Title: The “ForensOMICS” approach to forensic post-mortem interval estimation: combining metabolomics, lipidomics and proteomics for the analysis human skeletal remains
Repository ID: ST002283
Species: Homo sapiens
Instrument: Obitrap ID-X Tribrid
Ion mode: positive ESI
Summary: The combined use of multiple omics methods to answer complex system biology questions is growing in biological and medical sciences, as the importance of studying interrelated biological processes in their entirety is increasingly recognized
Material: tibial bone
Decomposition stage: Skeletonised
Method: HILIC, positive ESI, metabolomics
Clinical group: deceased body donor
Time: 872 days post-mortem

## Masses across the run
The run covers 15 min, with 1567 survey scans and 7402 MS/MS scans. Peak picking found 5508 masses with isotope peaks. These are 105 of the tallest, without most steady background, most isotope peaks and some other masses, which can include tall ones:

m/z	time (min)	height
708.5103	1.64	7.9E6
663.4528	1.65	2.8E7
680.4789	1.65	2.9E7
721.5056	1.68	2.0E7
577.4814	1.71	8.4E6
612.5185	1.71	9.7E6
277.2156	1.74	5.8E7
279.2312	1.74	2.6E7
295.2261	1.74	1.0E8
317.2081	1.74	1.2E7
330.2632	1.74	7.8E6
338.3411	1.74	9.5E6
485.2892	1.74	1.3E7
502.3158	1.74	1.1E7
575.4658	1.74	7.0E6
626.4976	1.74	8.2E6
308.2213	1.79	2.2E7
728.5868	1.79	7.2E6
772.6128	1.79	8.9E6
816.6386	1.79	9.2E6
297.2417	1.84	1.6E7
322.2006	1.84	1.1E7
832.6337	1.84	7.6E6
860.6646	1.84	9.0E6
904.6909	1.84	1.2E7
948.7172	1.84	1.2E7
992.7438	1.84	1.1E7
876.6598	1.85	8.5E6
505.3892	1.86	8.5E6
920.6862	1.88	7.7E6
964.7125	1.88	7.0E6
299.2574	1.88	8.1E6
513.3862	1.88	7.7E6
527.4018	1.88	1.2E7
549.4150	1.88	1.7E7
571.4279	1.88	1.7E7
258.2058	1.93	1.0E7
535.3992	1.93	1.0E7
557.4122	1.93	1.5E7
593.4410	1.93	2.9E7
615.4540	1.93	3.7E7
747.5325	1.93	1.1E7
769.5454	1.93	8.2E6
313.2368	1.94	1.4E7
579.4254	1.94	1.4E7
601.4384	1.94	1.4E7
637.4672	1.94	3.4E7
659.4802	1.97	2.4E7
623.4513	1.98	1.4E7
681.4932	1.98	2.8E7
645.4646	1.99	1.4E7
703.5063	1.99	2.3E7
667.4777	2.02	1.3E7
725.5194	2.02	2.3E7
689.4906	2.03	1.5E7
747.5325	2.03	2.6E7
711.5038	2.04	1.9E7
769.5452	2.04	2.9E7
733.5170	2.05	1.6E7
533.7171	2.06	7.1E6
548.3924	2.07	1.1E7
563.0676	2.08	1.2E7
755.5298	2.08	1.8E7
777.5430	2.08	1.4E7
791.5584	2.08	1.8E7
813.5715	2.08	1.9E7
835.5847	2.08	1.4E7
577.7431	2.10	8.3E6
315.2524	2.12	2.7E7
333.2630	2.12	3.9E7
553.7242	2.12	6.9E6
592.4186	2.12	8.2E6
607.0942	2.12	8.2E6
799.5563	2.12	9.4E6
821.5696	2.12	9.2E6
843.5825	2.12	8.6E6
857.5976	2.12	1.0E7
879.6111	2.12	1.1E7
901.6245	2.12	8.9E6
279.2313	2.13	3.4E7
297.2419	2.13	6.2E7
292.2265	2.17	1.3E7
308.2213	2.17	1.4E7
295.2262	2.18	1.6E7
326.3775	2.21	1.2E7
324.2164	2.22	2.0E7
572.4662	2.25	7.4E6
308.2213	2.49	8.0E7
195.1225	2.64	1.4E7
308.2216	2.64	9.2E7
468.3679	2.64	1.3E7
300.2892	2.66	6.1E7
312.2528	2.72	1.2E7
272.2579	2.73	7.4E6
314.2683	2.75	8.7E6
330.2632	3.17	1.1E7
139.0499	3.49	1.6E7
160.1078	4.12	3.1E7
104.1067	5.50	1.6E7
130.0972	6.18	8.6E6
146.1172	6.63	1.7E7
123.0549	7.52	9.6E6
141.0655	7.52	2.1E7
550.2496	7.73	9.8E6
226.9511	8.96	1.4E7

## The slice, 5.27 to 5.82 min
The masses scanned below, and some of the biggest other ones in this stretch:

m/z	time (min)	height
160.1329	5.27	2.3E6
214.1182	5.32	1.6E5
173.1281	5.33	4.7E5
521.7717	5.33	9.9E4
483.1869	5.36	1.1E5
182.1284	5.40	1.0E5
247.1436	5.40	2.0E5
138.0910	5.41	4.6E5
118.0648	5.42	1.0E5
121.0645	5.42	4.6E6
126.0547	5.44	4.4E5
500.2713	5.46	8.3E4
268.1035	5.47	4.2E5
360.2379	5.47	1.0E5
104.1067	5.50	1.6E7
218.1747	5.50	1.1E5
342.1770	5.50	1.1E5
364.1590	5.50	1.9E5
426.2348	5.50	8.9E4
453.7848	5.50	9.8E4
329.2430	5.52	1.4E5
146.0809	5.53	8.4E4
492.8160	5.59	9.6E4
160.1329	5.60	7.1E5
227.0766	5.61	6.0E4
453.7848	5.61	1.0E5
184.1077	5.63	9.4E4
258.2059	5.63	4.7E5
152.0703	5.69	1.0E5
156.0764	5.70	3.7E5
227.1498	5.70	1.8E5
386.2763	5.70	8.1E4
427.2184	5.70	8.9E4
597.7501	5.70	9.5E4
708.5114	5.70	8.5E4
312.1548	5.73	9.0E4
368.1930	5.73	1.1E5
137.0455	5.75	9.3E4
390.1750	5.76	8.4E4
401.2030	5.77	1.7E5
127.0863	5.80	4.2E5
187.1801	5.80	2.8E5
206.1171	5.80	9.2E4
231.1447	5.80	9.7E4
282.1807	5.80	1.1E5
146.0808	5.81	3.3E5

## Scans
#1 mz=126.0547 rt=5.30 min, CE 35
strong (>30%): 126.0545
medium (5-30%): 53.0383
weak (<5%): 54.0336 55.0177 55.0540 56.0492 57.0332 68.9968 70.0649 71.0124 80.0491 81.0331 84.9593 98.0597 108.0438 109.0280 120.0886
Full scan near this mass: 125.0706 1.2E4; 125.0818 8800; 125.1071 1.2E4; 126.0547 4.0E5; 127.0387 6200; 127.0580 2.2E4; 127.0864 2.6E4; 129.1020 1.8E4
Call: C6H8NO2+; most likely C6H7NO2 as [M+H]+. No structure assigned. Estimated probability 0.99.
Chance of each structure for C6H7NO2 [M+H]+: 2-methyl-4H-1,4-oxazepin-5-one, CC1=CNC(=O)C=CO1: 0.06; Cc1occc(=O)c1N (in silico): 0.04; Cc1c(N)occc1=O (in silico): 0.03; something else: 0.87
Annotated peaks: 126.0545 C6H8NO2+ precursor; 109.0280 C6H5O2+ (NH3 lost); 108.0438 C6H6NO+ (H2O lost); 98.0597 C5H8NO+ (CO lost); 81.0331 C5H5O+ (CH3NO lost); 80.0491 C5H6N+ (CH2O2 lost); 71.0124 C3H3O2+ (C3H5N lost); 70.0649 C4H8N+ (C2O2 lost); 68.9968 C3HO2+ (C3H7N lost); 57.0332 C3H5O+ (C3H3NO lost); 56.0492 C3H6N+ (C3H2O2 lost); 55.0540 C4H7+ (C2HNO2 lost); 55.0177 C3H3O+ (C3H5NO lost); 54.0336 C3H4N+ (C3H4O2 lost); 53.0383 C4H5+ (C2H3NO2 lost)

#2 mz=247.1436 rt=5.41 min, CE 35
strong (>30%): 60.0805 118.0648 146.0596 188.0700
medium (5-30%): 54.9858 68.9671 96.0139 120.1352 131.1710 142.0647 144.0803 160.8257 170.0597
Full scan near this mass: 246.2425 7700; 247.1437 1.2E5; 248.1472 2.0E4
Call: C14H18N2O2, seen as [M+H]+. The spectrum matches Hypaphorine, C[N+](C)(C)C(Cc1c[nH]c2ccccc12)C(=O)[O-] (MSI level 2).
Annotated peaks: 188.0700 C11H10NO2+ (C3H9N lost); 170.0597 C11H8NO+; 146.0596 C9H8NO+; 144.0803 C10H10N+; 142.0647 C10H8N+; 118.0648 C8H8N+; 60.0805 C3H10N+ protonated trimethylamine

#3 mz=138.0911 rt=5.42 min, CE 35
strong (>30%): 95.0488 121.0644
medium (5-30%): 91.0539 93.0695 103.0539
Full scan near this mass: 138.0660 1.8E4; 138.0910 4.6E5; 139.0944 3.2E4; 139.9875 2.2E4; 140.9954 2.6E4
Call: The ion is C8H12NO+. May be an in-source fragment. Estimated probability 1.00.
Annotated peaks: 121.0644 C8H9O+ (NH3 lost); 103.0539 C8H7+ (H2O + NH3 lost); 95.0488 C6H7O+ (C2H5N lost); 93.0695 C7H9+ (CH3NO lost); 91.0539 C7H7+ (CH5NO lost)

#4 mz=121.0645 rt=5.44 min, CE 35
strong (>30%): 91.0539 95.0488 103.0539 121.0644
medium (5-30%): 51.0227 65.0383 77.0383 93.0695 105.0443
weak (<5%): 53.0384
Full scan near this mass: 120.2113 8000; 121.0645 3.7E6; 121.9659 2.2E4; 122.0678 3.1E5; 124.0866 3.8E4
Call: The ion is C8H9O+. Estimated probability 1.00.
Annotated peaks: 121.0644 C8H9O+ precursor; 103.0539 C8H7+ (H2O lost); 95.0488 C6H7O+ (C2H2 lost); 93.0695 C7H9+ (CO lost); 91.0539 C7H7+ (CH2O lost); 77.0383 C6H5+ (C2H4O lost); 65.0383 C5H5+ (C3H4O lost); 53.0384 C4H5+ (C4H4O lost); 51.0227 C4H3+ (C4H6O lost)

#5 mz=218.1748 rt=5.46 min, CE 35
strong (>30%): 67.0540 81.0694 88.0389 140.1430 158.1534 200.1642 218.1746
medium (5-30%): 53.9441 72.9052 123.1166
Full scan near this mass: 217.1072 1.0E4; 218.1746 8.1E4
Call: C11H24NO3+; most likely C11H23NO3 as [M+H]+. No structure assigned. Estimated probability 0.97.
Annotated peaks: 218.1746 C11H24NO3+ precursor; 200.1642 C11H22NO2+ (H2O lost); 158.1534 C9H20NO+ (C2H4O2 lost); 140.1430 C9H18N+ (C2H6O3 lost); 123.1166 C9H15+; 88.0389 C3H6NO2+; 81.0694 C6H9+; 67.0540 C5H7+

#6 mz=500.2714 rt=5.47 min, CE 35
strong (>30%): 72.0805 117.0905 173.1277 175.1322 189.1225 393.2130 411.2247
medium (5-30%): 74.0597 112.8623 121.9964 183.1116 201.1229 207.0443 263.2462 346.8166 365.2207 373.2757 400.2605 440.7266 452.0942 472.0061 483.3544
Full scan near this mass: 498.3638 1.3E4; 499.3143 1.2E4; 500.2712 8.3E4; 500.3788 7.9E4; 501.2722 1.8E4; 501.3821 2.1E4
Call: No annotation.

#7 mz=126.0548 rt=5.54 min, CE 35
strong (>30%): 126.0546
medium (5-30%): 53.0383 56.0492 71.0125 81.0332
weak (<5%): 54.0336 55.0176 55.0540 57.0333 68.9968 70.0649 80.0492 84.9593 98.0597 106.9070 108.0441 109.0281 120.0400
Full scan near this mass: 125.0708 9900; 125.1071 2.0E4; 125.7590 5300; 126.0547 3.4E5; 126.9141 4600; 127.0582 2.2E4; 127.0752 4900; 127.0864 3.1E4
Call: C6H8NO2+; most likely C6H7NO2 as [M+H]+. No structure assigned. Estimated probability 0.99.
Chance of each structure for C6H7NO2 [M+H]+: 2-methyl-4H-1,4-oxazepin-5-one, CC1=CNC(=O)C=CO1: 0.06; Cc1occc(=O)c1N (in silico): 0.04; Cc1c(N)occc1=O (in silico): 0.03; something else: 0.87
Annotated peaks: 126.0546 C6H8NO2+ precursor; 109.0281 C6H5O2+ (NH3 lost); 108.0441 C6H6NO+ (H2O lost); 98.0597 C5H8NO+ (CO lost); 81.0332 C5H5O+ (CH3NO lost); 80.0492 C5H6N+ (CH2O2 lost); 71.0125 C3H3O2+ (C3H5N lost); 70.0649 C4H8N+ (C2O2 lost); 68.9968 C3HO2+ (C3H7N lost); 57.0333 C3H5O+ (C3H3NO lost); 56.0492 C3H6N+ (C3H2O2 lost); 55.0540 C4H7+ (C2HNO2 lost); 55.0176 C3H3O+ (C3H5NO lost); 54.0336 C3H4N+ (C3H4O2 lost); 53.0383 C4H5+ (C2H3NO2 lost)

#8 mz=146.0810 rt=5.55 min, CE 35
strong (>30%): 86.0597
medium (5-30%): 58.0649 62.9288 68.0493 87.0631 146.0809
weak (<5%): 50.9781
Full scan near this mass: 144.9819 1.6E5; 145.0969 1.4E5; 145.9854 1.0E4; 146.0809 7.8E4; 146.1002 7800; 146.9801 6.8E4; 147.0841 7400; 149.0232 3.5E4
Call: C6H12NO3+; most likely C6H11NO3 as [M+H]+. No structure assigned. Estimated probability 0.96.
Chance of each structure for C6H11NO3 [M+H]+: COC(=O)C1CC(O)CN1: 0.43; something else: 0.57
Annotated peaks: 146.0809 C6H12NO3+ precursor; 86.0597 C4H8NO+ (C2H4O2 lost); 68.0493 C4H6N+ (C2H6O3 lost); 58.0649 C3H8N+ (C3H4O3 lost)

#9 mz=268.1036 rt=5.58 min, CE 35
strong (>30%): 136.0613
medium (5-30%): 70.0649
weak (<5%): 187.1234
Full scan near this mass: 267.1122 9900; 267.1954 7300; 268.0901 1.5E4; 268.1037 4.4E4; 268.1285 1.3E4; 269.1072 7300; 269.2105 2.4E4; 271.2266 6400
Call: The ion is C10H14N5O4+. Estimated probability 0.92.
Chance of each structure for C10H13N5O4 [M+H]+: 2-(hydroxymethyl)-5-(2-imino-1H-purin-9-yl)oxolane-3,4-diol, N=c1nc2c(c[nH]1)ncn2C1OC(CO)C(O)C1O: 0.26; Adenosine, Nc1ncnc2c1ncn2C1OC(CO)C(O)C1O: 0.08; 2-(6-aminopurin-9-yl)-5-methoxyoxolane-3,4-diol, COC1OC(n2cnc3c(N)ncnc32)C(O)C1O: 0.05; Nc1nncc2c1ncn2C1OC(CO)C(O)C1O: 0.05; something else: 0.56
Annotated peaks: 136.0613 C5H6N5+; 70.0649 C4H8N+

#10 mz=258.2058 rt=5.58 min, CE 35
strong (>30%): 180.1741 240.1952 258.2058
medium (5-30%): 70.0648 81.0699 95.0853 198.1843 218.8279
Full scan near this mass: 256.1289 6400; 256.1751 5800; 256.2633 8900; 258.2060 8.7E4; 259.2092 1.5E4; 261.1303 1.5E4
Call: C14H28NO3+; most likely C14H27NO3 as [M+H]+. No structure assigned. Estimated probability 0.96. Class: Carboxylic acids and derivatives.
Annotated peaks: 258.2058 C14H28NO3+ precursor; 240.1952 C14H26NO2+ (H2O lost); 198.1843 C12H24NO+ (C2H4O2 lost); 180.1741 C12H22N+ (C2H6O3 lost); 95.0853 C7H11+; 81.0699 C6H9+; 70.0648 C4H8N+

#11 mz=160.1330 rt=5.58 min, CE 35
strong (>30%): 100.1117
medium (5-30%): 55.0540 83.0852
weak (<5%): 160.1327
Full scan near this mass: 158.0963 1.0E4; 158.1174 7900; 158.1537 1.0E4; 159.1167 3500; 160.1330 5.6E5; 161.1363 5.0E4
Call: The ion is C8H18NO2+. Estimated probability 1.00.
Annotated peaks: 160.1327 C8H18NO2+ precursor; 100.1117 C6H14N+ (C2H4O2 lost); 83.0852 C6H11+ (C2H7NO2 lost); 55.0540 C4H7+

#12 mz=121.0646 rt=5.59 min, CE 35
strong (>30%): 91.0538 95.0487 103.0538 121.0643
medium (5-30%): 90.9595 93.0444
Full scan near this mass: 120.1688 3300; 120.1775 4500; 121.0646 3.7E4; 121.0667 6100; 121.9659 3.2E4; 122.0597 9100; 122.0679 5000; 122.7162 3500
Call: The ion is C8H9O+. Estimated probability 1.00.
Annotated peaks: 121.0643 C8H9O+ precursor; 103.0538 C8H7+ (H2O lost); 95.0487 C6H7O+ (C2H2 lost); 91.0538 C7H7+ (CH2O lost)

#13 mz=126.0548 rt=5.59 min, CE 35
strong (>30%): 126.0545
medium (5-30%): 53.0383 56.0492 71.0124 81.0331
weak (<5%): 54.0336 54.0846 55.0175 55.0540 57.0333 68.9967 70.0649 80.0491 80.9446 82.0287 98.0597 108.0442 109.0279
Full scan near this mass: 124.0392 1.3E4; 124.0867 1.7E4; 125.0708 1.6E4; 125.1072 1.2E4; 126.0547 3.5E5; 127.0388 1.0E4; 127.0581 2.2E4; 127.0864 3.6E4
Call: C6H8NO2+; most likely C6H7NO2 as [M+H]+. No structure assigned. Estimated probability 0.99.
Chance of each structure for C6H7NO2 [M+H]+: 2-methyl-4H-1,4-oxazepin-5-one, CC1=CNC(=O)C=CO1: 0.06; Cc1occc(=O)c1N (in silico): 0.04; Cc1c(N)occc1=O (in silico): 0.03; something else: 0.87
Annotated peaks: 126.0545 C6H8NO2+ precursor; 109.0279 C6H5O2+ (NH3 lost); 108.0442 C6H6NO+ (H2O lost); 98.0597 C5H8NO+ (CO lost); 82.0287 C4H4NO+ (C2H4O lost); 81.0331 C5H5O+ (CH3NO lost); 80.0491 C5H6N+ (CH2O2 lost); 71.0124 C3H3O2+ (C3H5N lost); 70.0649 C4H8N+ (C2O2 lost); 68.9967 C3HO2+ (C3H7N lost); 57.0333 C3H5O+ (C3H3NO lost); 56.0492 C3H6N+ (C3H2O2 lost); 55.0540 C4H7+ (C2HNO2 lost); 55.0175 C3H3O+ (C3H5NO lost); 54.0336 C3H4N+ (C3H4O2 lost); 53.0383 C4H5+ (C2H3NO2 lost)

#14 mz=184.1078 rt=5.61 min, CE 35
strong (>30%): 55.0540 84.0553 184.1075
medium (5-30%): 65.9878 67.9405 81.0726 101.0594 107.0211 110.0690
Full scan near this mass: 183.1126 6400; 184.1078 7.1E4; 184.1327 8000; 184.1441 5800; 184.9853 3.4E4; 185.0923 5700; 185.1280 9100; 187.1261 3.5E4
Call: C8H14N3O2+; most likely C8H13N3O2 as [M+H]+. No structure assigned. Estimated probability 0.91.
Annotated peaks: 184.1075 C8H14N3O2+ precursor; 101.0594 C5H9O2+ (C3H5N3 lost); 84.0553 C3H6N3+; 55.0540 C4H7+

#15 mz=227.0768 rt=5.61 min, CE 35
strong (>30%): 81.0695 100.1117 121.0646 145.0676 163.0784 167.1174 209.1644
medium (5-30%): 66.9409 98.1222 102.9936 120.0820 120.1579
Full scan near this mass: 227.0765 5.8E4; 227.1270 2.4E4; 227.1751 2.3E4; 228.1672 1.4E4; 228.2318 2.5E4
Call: No annotation.

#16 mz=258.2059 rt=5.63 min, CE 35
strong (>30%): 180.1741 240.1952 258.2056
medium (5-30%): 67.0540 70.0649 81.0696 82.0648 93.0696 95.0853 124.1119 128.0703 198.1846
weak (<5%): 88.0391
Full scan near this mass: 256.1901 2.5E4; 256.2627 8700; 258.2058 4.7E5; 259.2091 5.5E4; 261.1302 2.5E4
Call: C14H28NO3+; most likely C14H27NO3 as [M+H]+. No structure assigned. Estimated probability 0.96.
Annotated peaks: 258.2056 C14H28NO3+ precursor; 240.1952 C14H26NO2+ (H2O lost); 198.1846 C12H24NO+ (C2H4O2 lost); 180.1741 C12H22N+ (C2H6O3 lost); 128.0703 C6H10NO2+; 124.1119 C8H14N+; 95.0853 C7H11+; 93.0696 C7H9+; 88.0391 C3H6NO2+; 82.0648 C5H8N+; 81.0696 C6H9+; 70.0649 C4H8N+; 67.0540 C5H7+

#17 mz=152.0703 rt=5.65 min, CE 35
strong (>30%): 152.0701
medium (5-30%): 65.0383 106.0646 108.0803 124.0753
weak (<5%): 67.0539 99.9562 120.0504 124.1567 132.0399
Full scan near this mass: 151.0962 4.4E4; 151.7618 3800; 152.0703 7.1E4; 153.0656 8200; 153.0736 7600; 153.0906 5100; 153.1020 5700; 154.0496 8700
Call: The ion is C8H10NO2+. Estimated probability 1.00.
Annotated peaks: 152.0701 C8H10NO2+ precursor; 124.0753 C7H10NO+ (CO lost); 108.0803 C7H10N+ (CO2 lost); 106.0646 C7H8N+ (CH2O2 lost); 67.0539 C5H7+ (C3H3NO2 lost); 65.0383 C5H5+ (C3H5NO2 lost)

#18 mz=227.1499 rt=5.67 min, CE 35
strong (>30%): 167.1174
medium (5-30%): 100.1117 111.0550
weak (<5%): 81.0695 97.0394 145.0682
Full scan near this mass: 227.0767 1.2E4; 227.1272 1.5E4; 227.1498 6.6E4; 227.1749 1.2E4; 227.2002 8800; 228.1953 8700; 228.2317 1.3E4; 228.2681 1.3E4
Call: Best ion formula, uncertain: C10H19N4O2+. Estimated probability 0.83.
Annotated peaks: 167.1174 C9H15N2O+ (CH4N2O lost); 111.0550 C5H7N2O+; 100.1117 C6H14N+; 97.0394 C4H5N2O+; 81.0695 C6H9+

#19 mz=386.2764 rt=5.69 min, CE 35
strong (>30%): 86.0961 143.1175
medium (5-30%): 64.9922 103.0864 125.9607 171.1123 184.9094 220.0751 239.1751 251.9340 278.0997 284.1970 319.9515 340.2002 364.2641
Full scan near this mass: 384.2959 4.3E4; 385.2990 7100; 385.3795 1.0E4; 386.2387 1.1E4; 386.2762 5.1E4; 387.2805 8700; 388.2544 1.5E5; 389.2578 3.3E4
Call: Unassigned.

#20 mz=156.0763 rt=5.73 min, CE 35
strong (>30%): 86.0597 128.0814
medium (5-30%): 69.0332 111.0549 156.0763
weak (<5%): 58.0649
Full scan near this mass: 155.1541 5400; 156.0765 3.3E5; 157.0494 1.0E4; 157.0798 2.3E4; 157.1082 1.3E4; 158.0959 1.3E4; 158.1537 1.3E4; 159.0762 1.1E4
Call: The ion is C6H10N3O2+. Estimated probability 1.00.
Annotated peaks: 156.0763 C6H10N3O2+ precursor; 128.0814 C5H10N3O+ (CO lost); 111.0549 C5H7N2O+ (CH3NO lost); 86.0597 C4H8NO+ (C2H2N2O lost); 69.0332 C4H5O+ (C2H5N3O lost); 58.0649 C3H8N+ (C3H2N2O2 lost)

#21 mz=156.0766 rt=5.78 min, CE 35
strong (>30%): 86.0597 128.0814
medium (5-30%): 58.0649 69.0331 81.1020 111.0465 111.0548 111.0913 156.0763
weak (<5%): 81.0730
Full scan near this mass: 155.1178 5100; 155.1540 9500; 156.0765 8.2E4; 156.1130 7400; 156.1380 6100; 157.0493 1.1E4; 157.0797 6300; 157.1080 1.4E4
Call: The ion is C6H10N3O2+. Estimated probability 1.00.
Annotated peaks: 156.0763 C6H10N3O2+ precursor; 128.0814 C5H10N3O+ (CO lost); 111.0548 C5H7N2O+ (CH3NO lost); 86.0597 C4H8NO+ (C2H2N2O lost); 69.0331 C4H5O+ (C2H5N3O lost); 58.0649 C3H8N+ (C3H2N2O2 lost)

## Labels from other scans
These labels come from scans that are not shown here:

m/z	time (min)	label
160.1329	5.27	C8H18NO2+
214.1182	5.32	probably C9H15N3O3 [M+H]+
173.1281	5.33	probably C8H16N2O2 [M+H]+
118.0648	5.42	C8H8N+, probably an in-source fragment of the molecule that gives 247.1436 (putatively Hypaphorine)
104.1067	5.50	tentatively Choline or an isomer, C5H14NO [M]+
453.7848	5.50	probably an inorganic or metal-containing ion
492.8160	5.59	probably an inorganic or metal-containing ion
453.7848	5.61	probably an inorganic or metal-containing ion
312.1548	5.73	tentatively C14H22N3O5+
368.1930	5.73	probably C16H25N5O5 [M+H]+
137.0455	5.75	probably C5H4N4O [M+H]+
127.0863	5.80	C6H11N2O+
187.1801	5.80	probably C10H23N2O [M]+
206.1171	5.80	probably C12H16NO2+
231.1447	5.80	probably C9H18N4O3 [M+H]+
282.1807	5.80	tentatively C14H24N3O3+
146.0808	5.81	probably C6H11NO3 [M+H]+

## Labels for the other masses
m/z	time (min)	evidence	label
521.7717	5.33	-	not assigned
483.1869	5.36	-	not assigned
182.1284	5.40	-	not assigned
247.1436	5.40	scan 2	putatively Hypaphorine, C14H18N2O2 [M+H]+
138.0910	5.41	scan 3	C8H12NO+
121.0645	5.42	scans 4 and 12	C8H9O+
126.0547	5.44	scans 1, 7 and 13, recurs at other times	probably C6H7NO2 [M+H]+ (perhaps background, or a peak's tail)
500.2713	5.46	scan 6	not assigned
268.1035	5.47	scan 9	C10H14N5O4+
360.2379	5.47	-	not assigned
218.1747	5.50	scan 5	probably C11H23NO3 [M+H]+
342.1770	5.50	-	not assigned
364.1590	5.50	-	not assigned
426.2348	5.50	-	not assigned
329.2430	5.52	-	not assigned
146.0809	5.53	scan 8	probably C6H11NO3 [M+H]+
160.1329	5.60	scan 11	C8H18NO2+
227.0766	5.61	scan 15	not assigned
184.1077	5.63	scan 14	probably C8H13N3O2 [M+H]+
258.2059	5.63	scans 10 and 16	probably C14H27NO3 [M+H]+
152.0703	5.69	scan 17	C8H10NO2+
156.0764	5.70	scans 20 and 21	C6H10N3O2+
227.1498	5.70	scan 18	tentatively C10H19N4O2+
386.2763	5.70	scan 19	not assigned
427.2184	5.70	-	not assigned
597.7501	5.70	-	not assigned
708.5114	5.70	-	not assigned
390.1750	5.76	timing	probably [M+Na]+ of the molecule that gives 368.1930 (C16H25N5O5)
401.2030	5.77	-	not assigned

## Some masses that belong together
- At 5.40 min, 2 masses probably come from one molecule, putatively Hypaphorine (C14H18N2O2): 247.1436 [M+H]+ and 118.0648 fragment.
- At 5.73 min, 2 masses probably come from one molecule, C16H25N5O5: 368.1930 [M+H]+ and 390.1750 [M+Na]+.